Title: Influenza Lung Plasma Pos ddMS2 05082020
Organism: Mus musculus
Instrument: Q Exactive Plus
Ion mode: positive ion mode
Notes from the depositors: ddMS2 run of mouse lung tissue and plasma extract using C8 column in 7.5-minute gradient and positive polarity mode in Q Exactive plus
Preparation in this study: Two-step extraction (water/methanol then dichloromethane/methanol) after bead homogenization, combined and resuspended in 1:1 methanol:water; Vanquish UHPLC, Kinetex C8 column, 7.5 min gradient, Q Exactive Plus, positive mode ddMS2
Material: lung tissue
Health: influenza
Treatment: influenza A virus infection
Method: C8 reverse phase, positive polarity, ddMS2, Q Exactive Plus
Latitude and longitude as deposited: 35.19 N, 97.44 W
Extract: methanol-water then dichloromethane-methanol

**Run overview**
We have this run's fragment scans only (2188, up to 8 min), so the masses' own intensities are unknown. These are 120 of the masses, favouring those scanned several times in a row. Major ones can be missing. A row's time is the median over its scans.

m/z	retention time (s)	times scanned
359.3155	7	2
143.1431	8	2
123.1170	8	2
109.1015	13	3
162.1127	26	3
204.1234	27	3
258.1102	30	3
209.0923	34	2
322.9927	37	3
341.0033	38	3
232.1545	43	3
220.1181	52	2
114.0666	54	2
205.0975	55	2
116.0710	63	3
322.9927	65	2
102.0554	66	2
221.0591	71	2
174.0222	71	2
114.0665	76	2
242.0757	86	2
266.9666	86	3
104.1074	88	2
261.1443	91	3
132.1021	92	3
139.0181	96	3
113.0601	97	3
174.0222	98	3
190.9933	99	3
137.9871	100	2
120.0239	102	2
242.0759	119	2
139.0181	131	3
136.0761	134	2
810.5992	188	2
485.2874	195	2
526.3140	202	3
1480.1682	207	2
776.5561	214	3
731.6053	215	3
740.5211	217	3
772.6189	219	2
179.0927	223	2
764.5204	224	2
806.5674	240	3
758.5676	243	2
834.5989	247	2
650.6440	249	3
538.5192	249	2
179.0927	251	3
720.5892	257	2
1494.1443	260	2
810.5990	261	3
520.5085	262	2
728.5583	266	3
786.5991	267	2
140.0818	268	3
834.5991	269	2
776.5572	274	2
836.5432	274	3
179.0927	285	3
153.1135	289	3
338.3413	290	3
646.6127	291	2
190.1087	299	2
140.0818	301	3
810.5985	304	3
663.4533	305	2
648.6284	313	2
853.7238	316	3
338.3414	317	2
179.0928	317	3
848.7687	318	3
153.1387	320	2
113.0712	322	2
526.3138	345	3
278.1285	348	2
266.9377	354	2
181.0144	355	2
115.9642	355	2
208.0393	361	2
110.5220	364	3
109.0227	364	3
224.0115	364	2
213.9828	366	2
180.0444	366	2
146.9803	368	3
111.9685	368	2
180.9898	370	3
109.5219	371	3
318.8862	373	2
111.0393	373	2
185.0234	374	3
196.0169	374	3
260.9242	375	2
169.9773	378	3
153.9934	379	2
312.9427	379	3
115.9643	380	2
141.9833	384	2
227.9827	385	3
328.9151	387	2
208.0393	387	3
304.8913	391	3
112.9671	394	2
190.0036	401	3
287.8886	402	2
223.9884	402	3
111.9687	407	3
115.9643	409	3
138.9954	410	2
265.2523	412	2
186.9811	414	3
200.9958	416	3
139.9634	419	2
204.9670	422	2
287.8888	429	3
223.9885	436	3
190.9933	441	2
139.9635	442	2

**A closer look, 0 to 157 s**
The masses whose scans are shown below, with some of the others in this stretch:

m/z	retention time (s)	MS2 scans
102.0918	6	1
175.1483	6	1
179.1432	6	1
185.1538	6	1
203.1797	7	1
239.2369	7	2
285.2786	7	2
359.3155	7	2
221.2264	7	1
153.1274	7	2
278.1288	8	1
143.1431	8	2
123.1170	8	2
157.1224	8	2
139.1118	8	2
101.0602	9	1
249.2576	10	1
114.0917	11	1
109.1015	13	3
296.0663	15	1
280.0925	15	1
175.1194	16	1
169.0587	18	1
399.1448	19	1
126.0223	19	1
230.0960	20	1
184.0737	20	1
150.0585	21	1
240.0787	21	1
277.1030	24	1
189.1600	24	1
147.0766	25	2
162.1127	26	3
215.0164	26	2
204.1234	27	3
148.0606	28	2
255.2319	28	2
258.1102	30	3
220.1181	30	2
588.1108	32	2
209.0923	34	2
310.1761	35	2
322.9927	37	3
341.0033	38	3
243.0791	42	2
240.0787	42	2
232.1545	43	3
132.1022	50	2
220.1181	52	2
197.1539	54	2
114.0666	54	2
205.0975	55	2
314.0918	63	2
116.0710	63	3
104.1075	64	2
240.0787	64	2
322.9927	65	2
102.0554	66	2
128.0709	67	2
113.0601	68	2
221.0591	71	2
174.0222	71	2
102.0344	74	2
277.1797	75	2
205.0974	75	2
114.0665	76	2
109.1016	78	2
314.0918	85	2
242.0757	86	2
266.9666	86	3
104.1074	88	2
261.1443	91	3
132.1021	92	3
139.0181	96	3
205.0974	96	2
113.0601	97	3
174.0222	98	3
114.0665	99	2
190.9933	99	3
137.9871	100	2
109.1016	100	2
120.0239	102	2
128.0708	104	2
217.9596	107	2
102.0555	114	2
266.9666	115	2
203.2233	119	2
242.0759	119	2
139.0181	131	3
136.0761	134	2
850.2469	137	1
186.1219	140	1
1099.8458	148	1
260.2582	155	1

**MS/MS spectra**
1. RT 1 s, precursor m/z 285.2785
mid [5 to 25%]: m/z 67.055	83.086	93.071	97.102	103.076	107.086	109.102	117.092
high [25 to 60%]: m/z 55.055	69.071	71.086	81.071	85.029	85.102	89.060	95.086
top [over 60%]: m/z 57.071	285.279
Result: Tentatively stearic acid, CCCCCCCCCCCCCCCCCC(=O)O or a related isomer (C18H36O2, [M+H]+). Likely class: Fatty Acyls.
Peaks:
- 55.055 C4H7+
- 57.071 C4H9+
- 67.055 C5H7+
- 69.071 C5H9+
- 71.086 C5H11+
- 81.071 C6H9+
- 83.086 C6H11+
- 85.102 C6H13+
- 93.071 C7H9+
- 95.086 C7H11+
- 97.102 C7H13+
- 103.076 C5H11O2+
- 107.086 C8H11+
- 109.102 C8H13+
- 117.092 C6H13O2+
- 285.279 precursor

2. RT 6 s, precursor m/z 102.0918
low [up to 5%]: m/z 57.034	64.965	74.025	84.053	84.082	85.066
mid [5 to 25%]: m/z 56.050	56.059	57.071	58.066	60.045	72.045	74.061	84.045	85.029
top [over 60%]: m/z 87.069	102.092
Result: Ion formula C5H12NO+; adduct and structure open.
Peaks:
- 56.050 C3H6N+ (C2H6O lost)
- 57.034 C3H5O+ (C2H7N lost)
- 57.071 C4H9+ (CH3NO lost)
- 58.066 C3H8N+ (C2H4O lost)
- 60.045 C2H6NO+ (C3H6 lost)
- 72.045 C3H6NO+ (C2H6 lost)
- 74.061 C3H8NO+ (C2H4 lost)
- 102.092 precursor

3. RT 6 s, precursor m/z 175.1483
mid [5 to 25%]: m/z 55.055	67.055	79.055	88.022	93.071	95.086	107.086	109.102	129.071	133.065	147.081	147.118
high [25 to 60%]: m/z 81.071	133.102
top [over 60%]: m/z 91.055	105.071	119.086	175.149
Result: Ion formula C13H19+; adduct and structure open.
Peaks:
- 55.055 C4H7+
- 67.055 C5H7+
- 79.055 C6H7+ (C7H12 lost)
- 81.071 C6H9+ (C7H10 lost)
- 91.055 C7H7+ (C6H12 lost)
- 93.071 C7H9+ (C6H10 lost)
- 95.086 C7H11+ (C6H8 lost)
- 105.071 C8H9+ (C5H10 lost)
- 107.086 C8H11+ (C5H8 lost)
- 109.102 C8H13+ (C5H6 lost)
- 119.086 C9H11+ (C4H8 lost)
- 133.102 C10H13+ (C3H6 lost)
- 147.118 C11H15+ (C2H4 lost)
- 175.149 precursor

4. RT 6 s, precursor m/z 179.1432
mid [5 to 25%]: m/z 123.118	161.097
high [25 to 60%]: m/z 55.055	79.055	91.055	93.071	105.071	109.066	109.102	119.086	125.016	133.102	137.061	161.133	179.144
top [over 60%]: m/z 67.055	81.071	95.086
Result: Ion formula C12H19O+; adduct and structure open.
Peaks:
- 55.055 C4H7+
- 67.055 C5H7+
- 79.055 C6H7+
- 81.071 C6H9+ (C6H10O lost)
- 91.055 C7H7+ (C5H12O lost)
- 93.071 C7H9+ (C5H10O lost)
- 95.086 C7H11+ (C5H8O lost)
- 105.071 C8H9+ (C4H10O lost)
- 109.066 C7H9O+ (C5H10 lost)
- 109.102 C8H13+ (C4H6O lost)
- 119.086 C9H11+ (C3H8O lost)
- 123.118 C9H15+ (C3H4O lost)
- 133.102 C10H13+ (C2H6O lost)
- 161.133 C12H17+ (H2O lost)
- 179.144 precursor

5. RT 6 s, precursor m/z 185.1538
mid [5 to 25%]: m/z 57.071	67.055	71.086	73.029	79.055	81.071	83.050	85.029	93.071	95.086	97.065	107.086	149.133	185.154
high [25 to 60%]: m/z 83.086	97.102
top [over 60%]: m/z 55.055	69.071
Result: C11H21O2+; most likely C11H20O2 as [M+H]+. No structure assigned.
Peaks:
- 55.055 C4H7+
- 57.071 C4H9+
- 67.055 C5H7+
- 69.071 C5H9+
- 71.086 C5H11+
- 73.029 C3H5O2+
- 79.055 C6H7+
- 81.071 C6H9+
- 83.050 C5H7O+
- 83.086 C6H11+
- 85.029 C4H5O2+
- 93.071 C7H9+
- 95.086 C7H11+ (C4H10O2 lost)
- 97.065 C6H9O+ (C5H12O lost)
- 97.102 C7H13+ (C4H8O2 lost)
- 107.086 C8H11+
- 149.133 C11H17+ (2 H2O lost)
- 185.154 precursor

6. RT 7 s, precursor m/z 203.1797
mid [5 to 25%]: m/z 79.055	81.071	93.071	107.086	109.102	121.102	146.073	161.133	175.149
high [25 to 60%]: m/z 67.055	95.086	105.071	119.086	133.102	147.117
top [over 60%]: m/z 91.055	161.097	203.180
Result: Ion formula C15H23+; adduct and structure open.
Peaks:
- 67.055 C5H7+
- 79.055 C6H7+
- 81.071 C6H9+
- 91.055 C7H7+
- 93.071 C7H9+
- 95.086 C7H11+
- 105.071 C8H9+ (C7H14 lost)
- 107.086 C8H11+ (C7H12 lost)
- 109.102 C8H13+ (C7H10 lost)
- 119.086 C9H11+ (C6H12 lost)
- 121.102 C9H13+ (C6H10 lost)
- 133.102 C10H13+ (C5H10 lost)
- 147.117 C11H15+ (C4H8 lost)
- 161.133 C12H17+ (C3H6 lost)
- 175.149 C13H19+ (C2H4 lost)
- 203.180 precursor

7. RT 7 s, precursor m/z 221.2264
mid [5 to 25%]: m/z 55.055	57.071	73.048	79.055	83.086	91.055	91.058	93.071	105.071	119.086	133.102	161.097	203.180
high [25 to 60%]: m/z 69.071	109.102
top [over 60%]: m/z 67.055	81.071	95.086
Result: Ion formula C16H29+; adduct and structure open.
Peaks:
- 55.055 C4H7+
- 57.071 C4H9+
- 67.055 C5H7+
- 69.071 C5H9+
- 79.055 C6H7+
- 81.071 C6H9+
- 83.086 C6H11+
- 93.071 C7H9+
- 95.086 C7H11+
- 109.102 C8H13+

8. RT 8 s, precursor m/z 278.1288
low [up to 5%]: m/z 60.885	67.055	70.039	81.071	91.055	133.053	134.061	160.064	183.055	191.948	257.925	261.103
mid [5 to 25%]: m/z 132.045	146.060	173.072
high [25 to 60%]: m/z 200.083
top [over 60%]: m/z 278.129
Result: [M+H]+ of C17H15N3O: Coelenteramine, Nc1ncc(-c2ccc(O)cc2)nc1Cc1ccccc1, or an isomer much like it. Likely class: Phenols.
Structure candidates for C17H15N3O [M+H]+, most likely first:
- 0.48 Coelenteramine, Nc1ncc(-c2ccc(O)cc2)nc1Cc1ccccc1
- 0.52 other
Peaks:
- 67.055 C5H7+
- 81.071 C6H9+
- 91.055 C7H7+
- 132.045 C8H6NO+
- 133.053 C8H7NO+•
- 134.061 C8H8NO+
- 146.060 C9H8NO+
- 173.072 C10H9N2O+
- 200.083 C11H10N3O+ (C6H6 lost)
- 261.103 C17H13N2O+ (NH3 lost)
- 278.129 precursor

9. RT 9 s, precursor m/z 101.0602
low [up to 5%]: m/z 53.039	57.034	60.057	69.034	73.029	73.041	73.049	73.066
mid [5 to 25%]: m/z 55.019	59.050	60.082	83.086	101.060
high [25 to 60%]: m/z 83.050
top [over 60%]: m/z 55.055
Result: C5H9O2+; most likely C5H8O2 as [M+H]+. No structure assigned. Likely class: Lactones.
Structure candidates for C5H8O2 [M+H]+, most likely first:
- 0.48 5-valerolactone, O=C1CCCCO1
- 0.09 pent-2-enoic acid, CCC=CC(=O)O
- 0.05 4-ethyloxetan-2-one, CCC1CC(=O)O1
- 0.38 other
Peaks:
- 55.019 C3H3O+ (C2H6O lost)
- 55.055 C4H7+ (CH2O2 lost)
- 59.050 C3H7O+ (C2H2O lost)
- 73.029 C3H5O2+ (C2H4 lost)
- 83.050 C5H7O+ (H2O lost)
- 101.060 precursor

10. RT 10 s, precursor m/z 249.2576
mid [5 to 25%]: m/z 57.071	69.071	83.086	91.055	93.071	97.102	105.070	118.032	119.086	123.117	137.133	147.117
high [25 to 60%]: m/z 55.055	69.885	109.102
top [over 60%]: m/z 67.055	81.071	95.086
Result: Comes out with scan 1, and the two masses fit one molecule, C18H36O2, as [M+H]+ there and [M+H-2H2O]+ here. The ion is then C18H33+.
Peaks:
- 55.055 C4H7+
- 57.071 C4H9+
- 67.055 C5H7+
- 69.071 C5H9+
- 81.071 C6H9+
- 83.086 C6H11+
- 93.071 C7H9+
- 95.086 C7H11+
- 97.102 C7H13+
- 109.102 C8H13+
- 123.117 C9H15+
- 137.133 C10H17+

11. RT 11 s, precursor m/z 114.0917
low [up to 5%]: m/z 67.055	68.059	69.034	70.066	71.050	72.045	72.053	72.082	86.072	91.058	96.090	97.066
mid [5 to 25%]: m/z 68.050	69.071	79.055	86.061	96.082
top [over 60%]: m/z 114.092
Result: Ion formula C6H12NO+; adduct and structure open.
Peaks:
- 67.055 C5H7+ (CH5NO lost)
- 68.050 C4H6N+ (C2H6O lost)
- 69.034 C4H5O+ (C2H7N lost)
- 69.071 C5H9+ (CH3NO lost)
- 70.066 C4H8N+ (C2H4O lost)
- 71.050 C4H7O+ (C2H5N lost)
- 72.045 C3H6NO+ (C3H6 lost)
- 72.082 C4H10N+ (C2H2O lost)
- 79.055 C6H7+ (H2O + NH3 lost)
- 86.061 C4H8NO+ (C2H4 lost)
- 96.082 C6H10N+ (H2O lost)
- 97.066 C6H9O+ (NH3 lost)
- 114.092 precursor

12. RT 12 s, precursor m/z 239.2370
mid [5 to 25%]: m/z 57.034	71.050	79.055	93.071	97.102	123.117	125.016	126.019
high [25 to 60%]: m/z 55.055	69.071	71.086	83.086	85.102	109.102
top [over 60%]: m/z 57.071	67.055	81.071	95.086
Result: Ion formula C16H31O+; adduct and structure open. Likely class: Fatty Acyls.
Peaks:
- 55.055 C4H7+
- 57.034 C3H5O+
- 57.071 C4H9+
- 67.055 C5H7+
- 69.071 C5H9+
- 71.050 C4H7O+
- 71.086 C5H11+
- 79.055 C6H7+
- 81.071 C6H9+
- 83.086 C6H11+
- 85.102 C6H13+
- 93.071 C7H9+
- 95.086 C7H11+
- 97.102 C7H13+
- 109.102 C8H13+
- 123.117 C9H15+

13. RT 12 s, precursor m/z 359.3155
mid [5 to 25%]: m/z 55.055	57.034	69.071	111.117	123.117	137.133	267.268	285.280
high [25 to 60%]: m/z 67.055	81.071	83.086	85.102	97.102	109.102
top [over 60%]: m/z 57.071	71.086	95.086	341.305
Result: MG 18:0, C21H42O4, [M+H]+ (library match). Belongs to monoacylglycerol.
Peaks:
- 55.055 C4H7+
- 57.034 C3H5O+
- 57.071 C4H9+
- 67.055 C5H7+
- 69.071 C5H9+
- 71.086 C5H11+
- 81.071 C6H9+
- 83.086 C6H11+
- 85.102 C6H13+
- 95.086 C7H11+
- 97.102 C7H13+
- 109.102 C8H13+
- 111.117 C8H15+
- 123.117 C9H15+
- 137.133 C10H17+
- 285.280 C18H37O2+ (C3H6O2 lost)
- 341.305 C21H41O3+ (H2O lost)

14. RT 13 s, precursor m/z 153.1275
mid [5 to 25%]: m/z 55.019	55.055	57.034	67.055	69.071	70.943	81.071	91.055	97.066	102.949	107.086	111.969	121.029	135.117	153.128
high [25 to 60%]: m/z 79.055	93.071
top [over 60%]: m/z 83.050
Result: Ion formula C10H17O+; adduct and structure open.
Peaks:
- 55.019 C3H3O+ (C7H14 lost)
- 55.055 C4H7+ (C6H10O lost)
- 57.034 C3H5O+ (C7H12 lost)
- 67.055 C5H7+ (C5H10O lost)
- 69.071 C5H9+ (C5H8O lost)
- 79.055 C6H7+ (C4H10O lost)
- 81.071 C6H9+ (C4H8O lost)
- 83.050 C5H7O+ (C5H10 lost)
- 91.055 C7H7+
- 93.071 C7H9+ (C3H8O lost)
- 97.066 C6H9O+ (C4H8 lost)
- 107.086 C8H11+ (C2H6O lost)
- 135.117 C10H15+ (H2O lost)
- 153.128 precursor

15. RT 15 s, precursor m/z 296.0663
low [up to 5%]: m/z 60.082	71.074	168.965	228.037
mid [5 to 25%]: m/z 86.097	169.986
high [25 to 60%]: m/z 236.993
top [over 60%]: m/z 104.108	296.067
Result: Glycero-3-phosphocholine, C[N+](C)(C)CCOP(=O)([O-])OCC(O)CO; C8H20NO6P, [M+K]+. No standard was run. Likely class: Glycerophospholipids.
Structure candidates for C8H20NO6P [M+K]+, most likely first:
- 0.95 Glycero-3-phosphocholine, C[N+](C)(C)CCOP(=O)([O-])OCC(O)CO
- 0.05 other
Peaks:
- 86.097 C5H12N+
- 104.108 C5H14NO+ choline
- 236.993 C5H11KO6P+ (*CCOP(=O)([O-])OCC(O)CO)
- 296.067 precursor

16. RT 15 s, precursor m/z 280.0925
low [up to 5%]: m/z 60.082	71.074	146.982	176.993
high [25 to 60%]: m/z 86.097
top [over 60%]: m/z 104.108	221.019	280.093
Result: Comes out with scan 15, and the two masses fit one molecule, C8H20NO6P, as [M+K]+ there and [M+Na]+ here. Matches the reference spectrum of Glycero-3-phosphocholine. Formula C8H20NO6P, ion [M+Na]+, structure C[N+](C)(C)CCOP(=O)([O-])OCC(O)CO. Compound class: Lipids and lipid-like molecules / Glycerophospholipids.
Peaks:
- 60.082 C3H10N+ protonated trimethylamine
- 86.097 C5H12N+
- 104.108 C5H14NO+ choline
- 146.982 C2H5NaO4P+
- 176.993 C3H7NaO5P+
- 221.019 C5H11NaO6P+ (*CCOP(=O)([O-])OCC(O)CO)
- 280.093 precursor

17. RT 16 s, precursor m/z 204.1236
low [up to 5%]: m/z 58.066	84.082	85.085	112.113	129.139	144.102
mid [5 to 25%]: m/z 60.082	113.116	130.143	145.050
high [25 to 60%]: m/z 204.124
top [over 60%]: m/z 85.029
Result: Ion formula C9H18NO4+; adduct and structure open. Likely class: Carboxylic acids and derivatives.
Peaks:
- 60.082 C3H10N+
- 85.029 C4H5O2+
- 145.050 C6H9O4+ (C3H9N lost)
- 204.124 precursor

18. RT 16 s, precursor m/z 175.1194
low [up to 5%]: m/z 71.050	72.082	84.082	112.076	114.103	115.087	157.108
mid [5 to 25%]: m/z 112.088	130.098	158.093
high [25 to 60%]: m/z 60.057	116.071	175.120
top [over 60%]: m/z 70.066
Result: Neutral formula C6H14N4O2 ([M+H]+); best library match Arginine, SMILES N=C(N)NCCCC(N)C(=O)O. Class: Carboxylic acids and derivatives.
Peaks:
- 70.066 C4H8N+
- 71.050 C4H7O+
- 72.082 C4H10N+
- 112.088 C5H10N3+ (CH5NO2 lost)
- 115.087 C5H11N2O+ (CH4N2O lost)
- 116.071 C5H10NO2+ (*CCCC(N)C(=O)O)
- 130.098 C5H12N3O+ (CH3NO lost)
- 158.093 C6H12N3O2+ (NH3 lost)
- 175.120 precursor

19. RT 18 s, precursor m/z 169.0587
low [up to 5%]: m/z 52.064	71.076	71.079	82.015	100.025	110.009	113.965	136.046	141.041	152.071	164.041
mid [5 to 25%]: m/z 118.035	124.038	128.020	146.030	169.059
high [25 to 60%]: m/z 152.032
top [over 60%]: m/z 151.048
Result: Glutamine, NC(=O)CCC(N)C(=O)O; C5H10N2O3, [M+Na]+. No standard was run. Likely class: Carboxylic acids and derivatives.
Structure candidates for C5H10N2O3 [M+Na]+, most likely first:
- 0.92 Glutamine, NC(=O)CCC(N)C(=O)O
- 0.08 other
Peaks:
- 124.038 C4H7NNaO2+ (CH3NO lost)
- 151.048 C5H8N2NaO2+ (H2O lost)
- 152.032 C5H7NNaO3+ (NH3 lost)
- 169.059 precursor

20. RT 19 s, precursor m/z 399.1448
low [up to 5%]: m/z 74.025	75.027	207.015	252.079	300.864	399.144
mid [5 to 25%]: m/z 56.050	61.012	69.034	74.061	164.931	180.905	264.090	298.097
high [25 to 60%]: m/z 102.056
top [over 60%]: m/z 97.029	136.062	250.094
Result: C15H23N6O5S, seen as [M]+. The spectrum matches S-adenosyl-L-methionine, OC1C(C[S+](C)CCC(N)C(=O)O)OC(n2cnc3c(N)ncnc32)C1O (MSI level 2). Compound class: 5-deoxyribonucleosides.
Peaks:
- 56.050 C3H6N+
- 61.012 C2H5S+
- 69.034 C4H5O+
- 74.025 C2H4NO2+
- 74.061 C3H8NO+
- 97.029 C5H5O2+
- 102.056 C4H8NO2+ (*CCC(N)C(=O)O)
- 250.094 C10H12N5O3+ (*CC1OC(n2cnc3c(N)ncnc32)C(O)C1O)
- 298.097 C11H16N5O3S+
- 399.144 precursor

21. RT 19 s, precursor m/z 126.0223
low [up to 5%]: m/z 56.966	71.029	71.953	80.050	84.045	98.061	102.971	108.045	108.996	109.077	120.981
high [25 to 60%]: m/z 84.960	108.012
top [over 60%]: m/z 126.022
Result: Taurine, NCCS(=O)(=O)O; C2H7NO3S, [M+H]+. No standard was run. Likely class: Organic sulfonic acids and derivatives.
Structure candidates for C2H7NO3S [M+H]+, most likely first:
- 0.97 Taurine, NCCS(=O)(=O)O
- 0.03 other
Peaks:
- 108.012 C2H6NO2S+ (H2O lost)
- 126.022 precursor

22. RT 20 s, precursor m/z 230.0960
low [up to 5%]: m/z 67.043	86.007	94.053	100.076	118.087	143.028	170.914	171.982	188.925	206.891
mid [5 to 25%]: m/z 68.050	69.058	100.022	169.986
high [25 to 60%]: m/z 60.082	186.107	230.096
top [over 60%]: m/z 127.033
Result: Putatively Ergothioneine (C9H15N3O2S, [M+H]+): C[N+](C)(C)C(Cc1c[nH]c(=S)[nH]1)C(=O)[O-] No standard was run, so an isomer is possible. Compound class: Carboxylic acids and derivatives.
Peaks:
- 60.082 C3H10N+ protonated trimethylamine
- 68.050 C4H6N+
- 86.007 C3H4NS+
- 100.022 C4H6NS+
- 127.033 C5H7N2S+
- 143.028 C5H7N2OS+ (C4H9NO lost)
- 186.107 C8H16N3S+ (CO2 lost)
- 230.096 precursor

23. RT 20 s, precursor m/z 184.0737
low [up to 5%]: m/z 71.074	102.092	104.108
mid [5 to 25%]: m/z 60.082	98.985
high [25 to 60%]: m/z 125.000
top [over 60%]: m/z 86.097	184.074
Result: Level 2: Phosphocholine | C5H15NO4P | [M]+ | C[N+](C)(C)CCOP(=O)(O)O. Belongs to Organic nitrogen compounds > Organonitrogen compounds.
Peaks:
- 60.082 C3H10N+ protonated trimethylamine
- 86.097 C5H12N+ (H3PO4 lost)
- 98.985 H4O4P+ (C5H11N lost)
- 104.108 C5H14NO+ choline
- 125.000 C2H6O4P+ (C3H9N lost)
- 184.074 precursor

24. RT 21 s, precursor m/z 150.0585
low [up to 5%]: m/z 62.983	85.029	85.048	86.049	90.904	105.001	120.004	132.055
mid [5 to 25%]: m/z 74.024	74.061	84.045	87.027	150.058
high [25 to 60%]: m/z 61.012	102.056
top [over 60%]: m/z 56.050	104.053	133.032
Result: Level 2: Methionine | C5H11NO2S | [M+H]+ | CSCCC(N)C(=O)O. Compound class: Organic acids and derivatives / Carboxylic acids and derivatives.
Peaks:
- 56.050 C3H6N+ (C2H6O2S lost)
- 61.012 C2H5S+ (C3H7NO2 lost)
- 74.024 C2H4NO2+ (C3H8S lost)
- 74.061 C3H8NO+ (C2H4OS lost)
- 84.045 C4H6NO+
- 85.029 C4H5O2+
- 87.027 C4H7S+ (CH5NO2 lost)
- 102.056 C4H8NO2+ (CH4S lost)
- 104.053 C4H10NS+ (CH2O2 lost)
- 133.032 C5H9O2S+ (NH3 lost)
- 150.058 precursor

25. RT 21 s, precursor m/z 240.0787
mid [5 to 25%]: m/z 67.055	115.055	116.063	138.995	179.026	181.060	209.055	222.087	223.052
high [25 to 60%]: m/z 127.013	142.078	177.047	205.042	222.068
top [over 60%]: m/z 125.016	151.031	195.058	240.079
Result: Ion formula C12H15ClNO2+; adduct and structure open. Likely class: Benzene and substituted derivatives.
Peaks:
- 67.055 C5H7+
- 115.055 C9H7+
- 116.063 C9H8+•
- 125.016 C7H6Cl+
- 138.995 C7H4ClO+
- 142.078 C11H10+•
- 151.031 C9H8Cl+ (C3H7NO2 lost)
- 177.047 C11H10Cl+ (CH5NO2 lost)
- 179.026 C10H8ClO+ (C2H7NO lost)
- 195.058 C11H12ClO+ (CH3NO lost)
- 205.042 C12H10ClO+ (H2O + NH3 lost)
- 223.052 C12H12ClO2+ (NH3 lost)
- 240.079 precursor

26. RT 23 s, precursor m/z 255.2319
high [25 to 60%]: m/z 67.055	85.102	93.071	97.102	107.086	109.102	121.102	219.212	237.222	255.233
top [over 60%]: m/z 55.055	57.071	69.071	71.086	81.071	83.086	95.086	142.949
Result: Ion formula C16H31O2+; adduct and structure open. Likely class: Fatty Acyls.
Peaks:
- 55.055 C4H7+
- 57.071 C4H9+
- 67.055 C5H7+
- 69.071 C5H9+
- 71.086 C5H11+
- 81.071 C6H9+
- 83.086 C6H11+
- 85.102 C6H13+
- 93.071 C7H9+
- 95.086 C7H11+
- 97.102 C7H13+
- 107.086 C8H11+
- 109.102 C8H13+
- 121.102 C9H13+
- 219.212 C16H27+ (2 H2O lost)
- 237.222 C16H29O+ (H2O lost)
- 255.233 precursor

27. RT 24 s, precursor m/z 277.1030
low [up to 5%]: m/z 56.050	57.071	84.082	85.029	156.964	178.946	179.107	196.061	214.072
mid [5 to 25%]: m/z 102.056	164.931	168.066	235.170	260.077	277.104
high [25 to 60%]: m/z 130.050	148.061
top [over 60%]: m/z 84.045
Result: Level 2: .gamma.-Glutamyl-L-glutamic Acid | C10H16N2O7 | [M+H]+ | C(=O)(CCC(N)C(=O)O)NC(CCC(=O)O)C(=O)O. Class: Organic acids and derivatives > Carboxylic acids and derivatives.
Peaks:
- 56.050 C3H6N+
- 84.045 C4H6NO+
- 84.082 C5H10N+
- 85.029 C4H5O2+
- 102.056 C4H8NO2+ (*CCC(N)C(=O)O)
- 130.050 C5H8NO3+ (*C(=O)CCC(N)C(=O)O)
- 148.061 C5H10NO4+ (*NC(CCC(=O)O)C(=O)O)
- 168.066 C8H10NO3+
- 196.061 C9H10NO4+
- 214.072 C9H12NO5+ (CH5NO2 lost)
- 260.077 C10H14NO7+ (NH3 lost)
- 277.104 precursor

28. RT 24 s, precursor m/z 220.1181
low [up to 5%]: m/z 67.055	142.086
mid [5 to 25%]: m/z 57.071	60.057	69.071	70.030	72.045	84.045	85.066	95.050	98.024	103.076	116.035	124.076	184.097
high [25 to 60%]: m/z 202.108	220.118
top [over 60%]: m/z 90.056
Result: Level 2: pantothenic acid | C9H17NO5 | [M+H]+ | CC(C)(CO)C(O)C(=O)NCCC(=O)O. (Organic oxygen compounds / Organooxygen compounds).
Peaks:
- 57.071 C4H9+
- 67.055 C5H7+
- 69.071 C5H9+
- 70.030 C3H4NO+
- 72.045 C3H6NO+
- 85.066 C5H9O+
- 90.056 C3H8NO2+
- 95.050 C6H7O+
- 98.024 C4H4NO2+
- 103.076 C5H11O2+ (*C(O)C(C)(C)CO)
- 116.035 C4H6NO3+ (*C(=O)NCCC(=O)O)
- 124.076 C7H10NO+
- 142.086 C7H12NO2+ (C2H6O3 lost)
- 184.097 C9H14NO3+ (2 H2O lost)
- 202.108 C9H16NO4+ (H2O lost)
- 220.118 precursor

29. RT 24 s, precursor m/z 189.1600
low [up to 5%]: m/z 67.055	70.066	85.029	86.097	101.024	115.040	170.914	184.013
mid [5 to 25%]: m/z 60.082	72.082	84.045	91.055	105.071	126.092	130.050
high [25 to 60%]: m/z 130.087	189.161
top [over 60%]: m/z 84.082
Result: Ion formula C9H21N2O2+; adduct and structure open. Likely class: Carboxylic acids and derivatives.
Peaks:
- 60.082 C3H10N+
- 72.082 C4H10N+
- 84.045 C4H6NO+
- 84.082 C5H10N+
- 86.097 C5H12N+
- 91.055 C7H7+
- 126.092 C7H12NO+
- 130.087 C6H12NO2+ (C3H9N lost)
- 189.161 precursor

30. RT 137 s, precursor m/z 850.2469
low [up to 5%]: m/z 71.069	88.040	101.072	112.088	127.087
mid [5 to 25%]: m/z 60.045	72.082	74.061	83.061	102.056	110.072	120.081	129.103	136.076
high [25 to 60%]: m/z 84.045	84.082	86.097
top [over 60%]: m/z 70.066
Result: By mass alone: 136.076 C8H10NO+, 120.081 C8H10N+, 110.072 C5H8N3+, 102.056 C4H8NO2+, 86.097 C5H12N+, 84.082 C5H10N+, 84.045 C4H6NO+, 83.061 C4H7N2+, 74.061 C3H8NO+, 72.082 C4H10N+, 70.066 C4H8N+, 60.045 C2H6NO+.

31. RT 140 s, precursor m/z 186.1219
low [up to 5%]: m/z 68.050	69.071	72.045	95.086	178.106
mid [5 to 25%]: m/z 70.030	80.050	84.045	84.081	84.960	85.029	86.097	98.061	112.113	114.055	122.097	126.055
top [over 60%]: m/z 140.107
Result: By mass alone: 86.097 C5H12N+.

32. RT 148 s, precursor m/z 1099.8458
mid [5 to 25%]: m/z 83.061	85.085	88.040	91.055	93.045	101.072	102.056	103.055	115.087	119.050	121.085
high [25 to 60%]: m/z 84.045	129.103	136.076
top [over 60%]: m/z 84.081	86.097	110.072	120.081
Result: By mass alone: 120.081 C8H10N+, 115.087 C5H11N2O+, 110.072 C5H8N3+, 103.055 C8H7+, 102.056 C4H8NO2+, 101.072 C4H9N2O+, 93.045 C5H5N2+, 91.055 C7H7+, 88.040 C3H6NO2+, 86.097 C5H12N+, 84.081 C5H10N+, 84.045 C4H6NO+, 83.061 C4H7N2+.

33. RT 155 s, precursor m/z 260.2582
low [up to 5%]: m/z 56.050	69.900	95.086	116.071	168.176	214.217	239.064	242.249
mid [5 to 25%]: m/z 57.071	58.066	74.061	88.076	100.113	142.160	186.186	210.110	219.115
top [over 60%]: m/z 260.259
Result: C15H34NO2+; most likely C15H33NO2 as [M+H]+. No structure assigned.
Peaks:
- 56.050 C3H6N+
- 57.071 C4H9+
- 58.066 C3H8N+
- 74.061 C3H8NO+
- 88.076 C4H10NO+
- 95.086 C7H11+
- 100.113 C6H14N+
- 142.160 C9H20N+
- 186.186 C11H24NO+ (C4H10O lost)
- 214.217 C13H28NO+ (C2H6O lost)
- 242.249 C15H32NO+ (H2O lost)
- 260.259 precursor

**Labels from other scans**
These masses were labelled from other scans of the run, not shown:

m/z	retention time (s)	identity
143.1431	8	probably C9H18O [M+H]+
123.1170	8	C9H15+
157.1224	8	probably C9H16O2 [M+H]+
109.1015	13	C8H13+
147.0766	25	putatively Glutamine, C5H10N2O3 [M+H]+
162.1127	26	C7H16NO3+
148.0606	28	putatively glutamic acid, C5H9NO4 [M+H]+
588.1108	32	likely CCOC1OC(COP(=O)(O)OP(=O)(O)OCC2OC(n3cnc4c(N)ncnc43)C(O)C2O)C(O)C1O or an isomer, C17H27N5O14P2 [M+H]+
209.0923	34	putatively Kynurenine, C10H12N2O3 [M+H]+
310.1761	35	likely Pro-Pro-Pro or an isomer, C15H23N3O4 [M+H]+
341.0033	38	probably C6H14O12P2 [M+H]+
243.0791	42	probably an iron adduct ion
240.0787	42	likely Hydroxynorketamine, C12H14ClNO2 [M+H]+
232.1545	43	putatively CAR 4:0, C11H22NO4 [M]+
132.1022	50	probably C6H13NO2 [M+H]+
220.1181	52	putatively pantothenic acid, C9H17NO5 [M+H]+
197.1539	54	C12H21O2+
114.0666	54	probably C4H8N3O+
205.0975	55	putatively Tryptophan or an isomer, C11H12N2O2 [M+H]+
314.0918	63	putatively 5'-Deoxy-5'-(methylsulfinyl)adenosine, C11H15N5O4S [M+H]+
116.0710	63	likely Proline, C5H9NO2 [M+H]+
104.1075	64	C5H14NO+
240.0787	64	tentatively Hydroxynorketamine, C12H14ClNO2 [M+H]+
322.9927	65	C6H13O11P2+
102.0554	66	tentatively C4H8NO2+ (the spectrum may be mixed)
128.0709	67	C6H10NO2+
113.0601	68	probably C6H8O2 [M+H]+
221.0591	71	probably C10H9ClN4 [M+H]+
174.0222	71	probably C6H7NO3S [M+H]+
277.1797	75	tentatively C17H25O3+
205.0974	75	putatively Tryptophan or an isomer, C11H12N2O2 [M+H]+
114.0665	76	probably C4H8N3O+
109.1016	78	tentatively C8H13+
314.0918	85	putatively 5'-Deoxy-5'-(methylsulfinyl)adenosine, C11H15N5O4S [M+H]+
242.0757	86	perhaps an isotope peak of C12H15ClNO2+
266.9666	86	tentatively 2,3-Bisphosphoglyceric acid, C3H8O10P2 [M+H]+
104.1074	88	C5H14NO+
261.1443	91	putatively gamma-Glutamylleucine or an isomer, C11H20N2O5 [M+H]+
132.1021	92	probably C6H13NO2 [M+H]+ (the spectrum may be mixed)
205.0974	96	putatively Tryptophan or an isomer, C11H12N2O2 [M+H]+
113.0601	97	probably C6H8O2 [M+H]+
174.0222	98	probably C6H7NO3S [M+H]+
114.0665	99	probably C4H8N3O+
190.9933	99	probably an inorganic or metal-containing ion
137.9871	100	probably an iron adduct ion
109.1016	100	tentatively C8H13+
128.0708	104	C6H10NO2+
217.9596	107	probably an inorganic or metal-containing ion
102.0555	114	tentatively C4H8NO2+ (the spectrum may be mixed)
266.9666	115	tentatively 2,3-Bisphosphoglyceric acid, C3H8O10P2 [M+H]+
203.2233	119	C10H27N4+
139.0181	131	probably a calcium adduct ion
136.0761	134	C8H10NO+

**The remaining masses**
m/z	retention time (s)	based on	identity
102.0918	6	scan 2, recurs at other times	C5H12NO+ (perhaps background, or a peak's tail)
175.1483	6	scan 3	C13H19+
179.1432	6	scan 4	C12H19O+
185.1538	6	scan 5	probably C11H20O2 [M+H]+
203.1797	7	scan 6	C15H23+
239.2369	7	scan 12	C16H31O+
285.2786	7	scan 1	tentatively stearic acid or an isomer, C18H36O2 [M+H]+
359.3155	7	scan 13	putatively MG 18:0, C21H42O4 [M+H]+
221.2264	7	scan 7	C16H29+
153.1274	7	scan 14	C10H17O+
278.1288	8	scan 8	Coelenteramine or an isomer, C17H15N3O [M+H]+
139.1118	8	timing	probably [M+H-H2O]+ of the molecule that gives 157.1224 (C9H16O2)
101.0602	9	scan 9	probably C5H8O2 [M+H]+
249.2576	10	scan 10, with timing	probably [M+H-2H2O]+ of the molecule that gives 285.2786 (tentatively stearic acid or an isomer)
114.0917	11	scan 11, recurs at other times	C6H12NO+ (perhaps background, or a peak's tail)
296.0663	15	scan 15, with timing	probably [M+K]+ of the molecule that gives 280.0925 (putatively Glycero-3-phosphocholine)
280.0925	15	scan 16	putatively Glycero-3-phosphocholine, C8H20NO6P [M+Na]+
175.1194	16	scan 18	putatively Arginine, C6H14N4O2 [M+H]+
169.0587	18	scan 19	Glutamine, C5H10N2O3 [M+Na]+
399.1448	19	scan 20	putatively S-adenosyl-L-methionine, C15H23N6O5S [M]+
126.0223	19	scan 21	Taurine, C2H7NO3S [M+H]+
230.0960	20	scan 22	putatively Ergothioneine, C9H15N3O2S [M+H]+
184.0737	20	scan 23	putatively Phosphocholine, C5H15NO4P [M]+
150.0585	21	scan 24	putatively Methionine, C5H11NO2S [M+H]+
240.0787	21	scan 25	C12H15ClNO2+
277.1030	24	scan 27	putatively .gamma.-Glutamyl-L-glutamic Acid, C10H16N2O7 [M+H]+
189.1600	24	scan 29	C9H21N2O2+
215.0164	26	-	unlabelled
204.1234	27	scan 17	C9H18NO4+
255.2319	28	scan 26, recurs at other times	C16H31O2+ (perhaps background, or a peak's tail)
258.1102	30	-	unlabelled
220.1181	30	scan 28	putatively pantothenic acid, C9H17NO5 [M+H]+
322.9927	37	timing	probably [M+H-H2O]+ of the molecule that gives 341.0033 (C6H14O12P2)
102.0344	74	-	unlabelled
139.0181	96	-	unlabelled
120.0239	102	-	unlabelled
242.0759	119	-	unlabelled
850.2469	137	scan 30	unlabelled
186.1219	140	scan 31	unlabelled
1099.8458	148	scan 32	unlabelled
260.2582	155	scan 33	probably C15H33NO2 [M+H]+

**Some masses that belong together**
- At 7 s, 2 masses probably come from one molecule, tentatively stearic acid or an isomer (C18H36O2): 285.2786 [M+H]+ and 249.2576 [M+H-2H2O]+.
- At 8 s, 2 masses probably come from one molecule, C9H16O2: 157.1224 [M+H]+ and 139.1118 [M+H-H2O]+.
- At 15 s, 2 masses probably come from one molecule, putatively Glycero-3-phosphocholine (C8H20NO6P): 280.0925 [M+Na]+ and 296.0663 [M+K]+.
- At 38 s, 2 masses probably come from one molecule, C6H14O12P2: 341.0033 [M+H]+ and 322.9927 [M+H-H2O]+.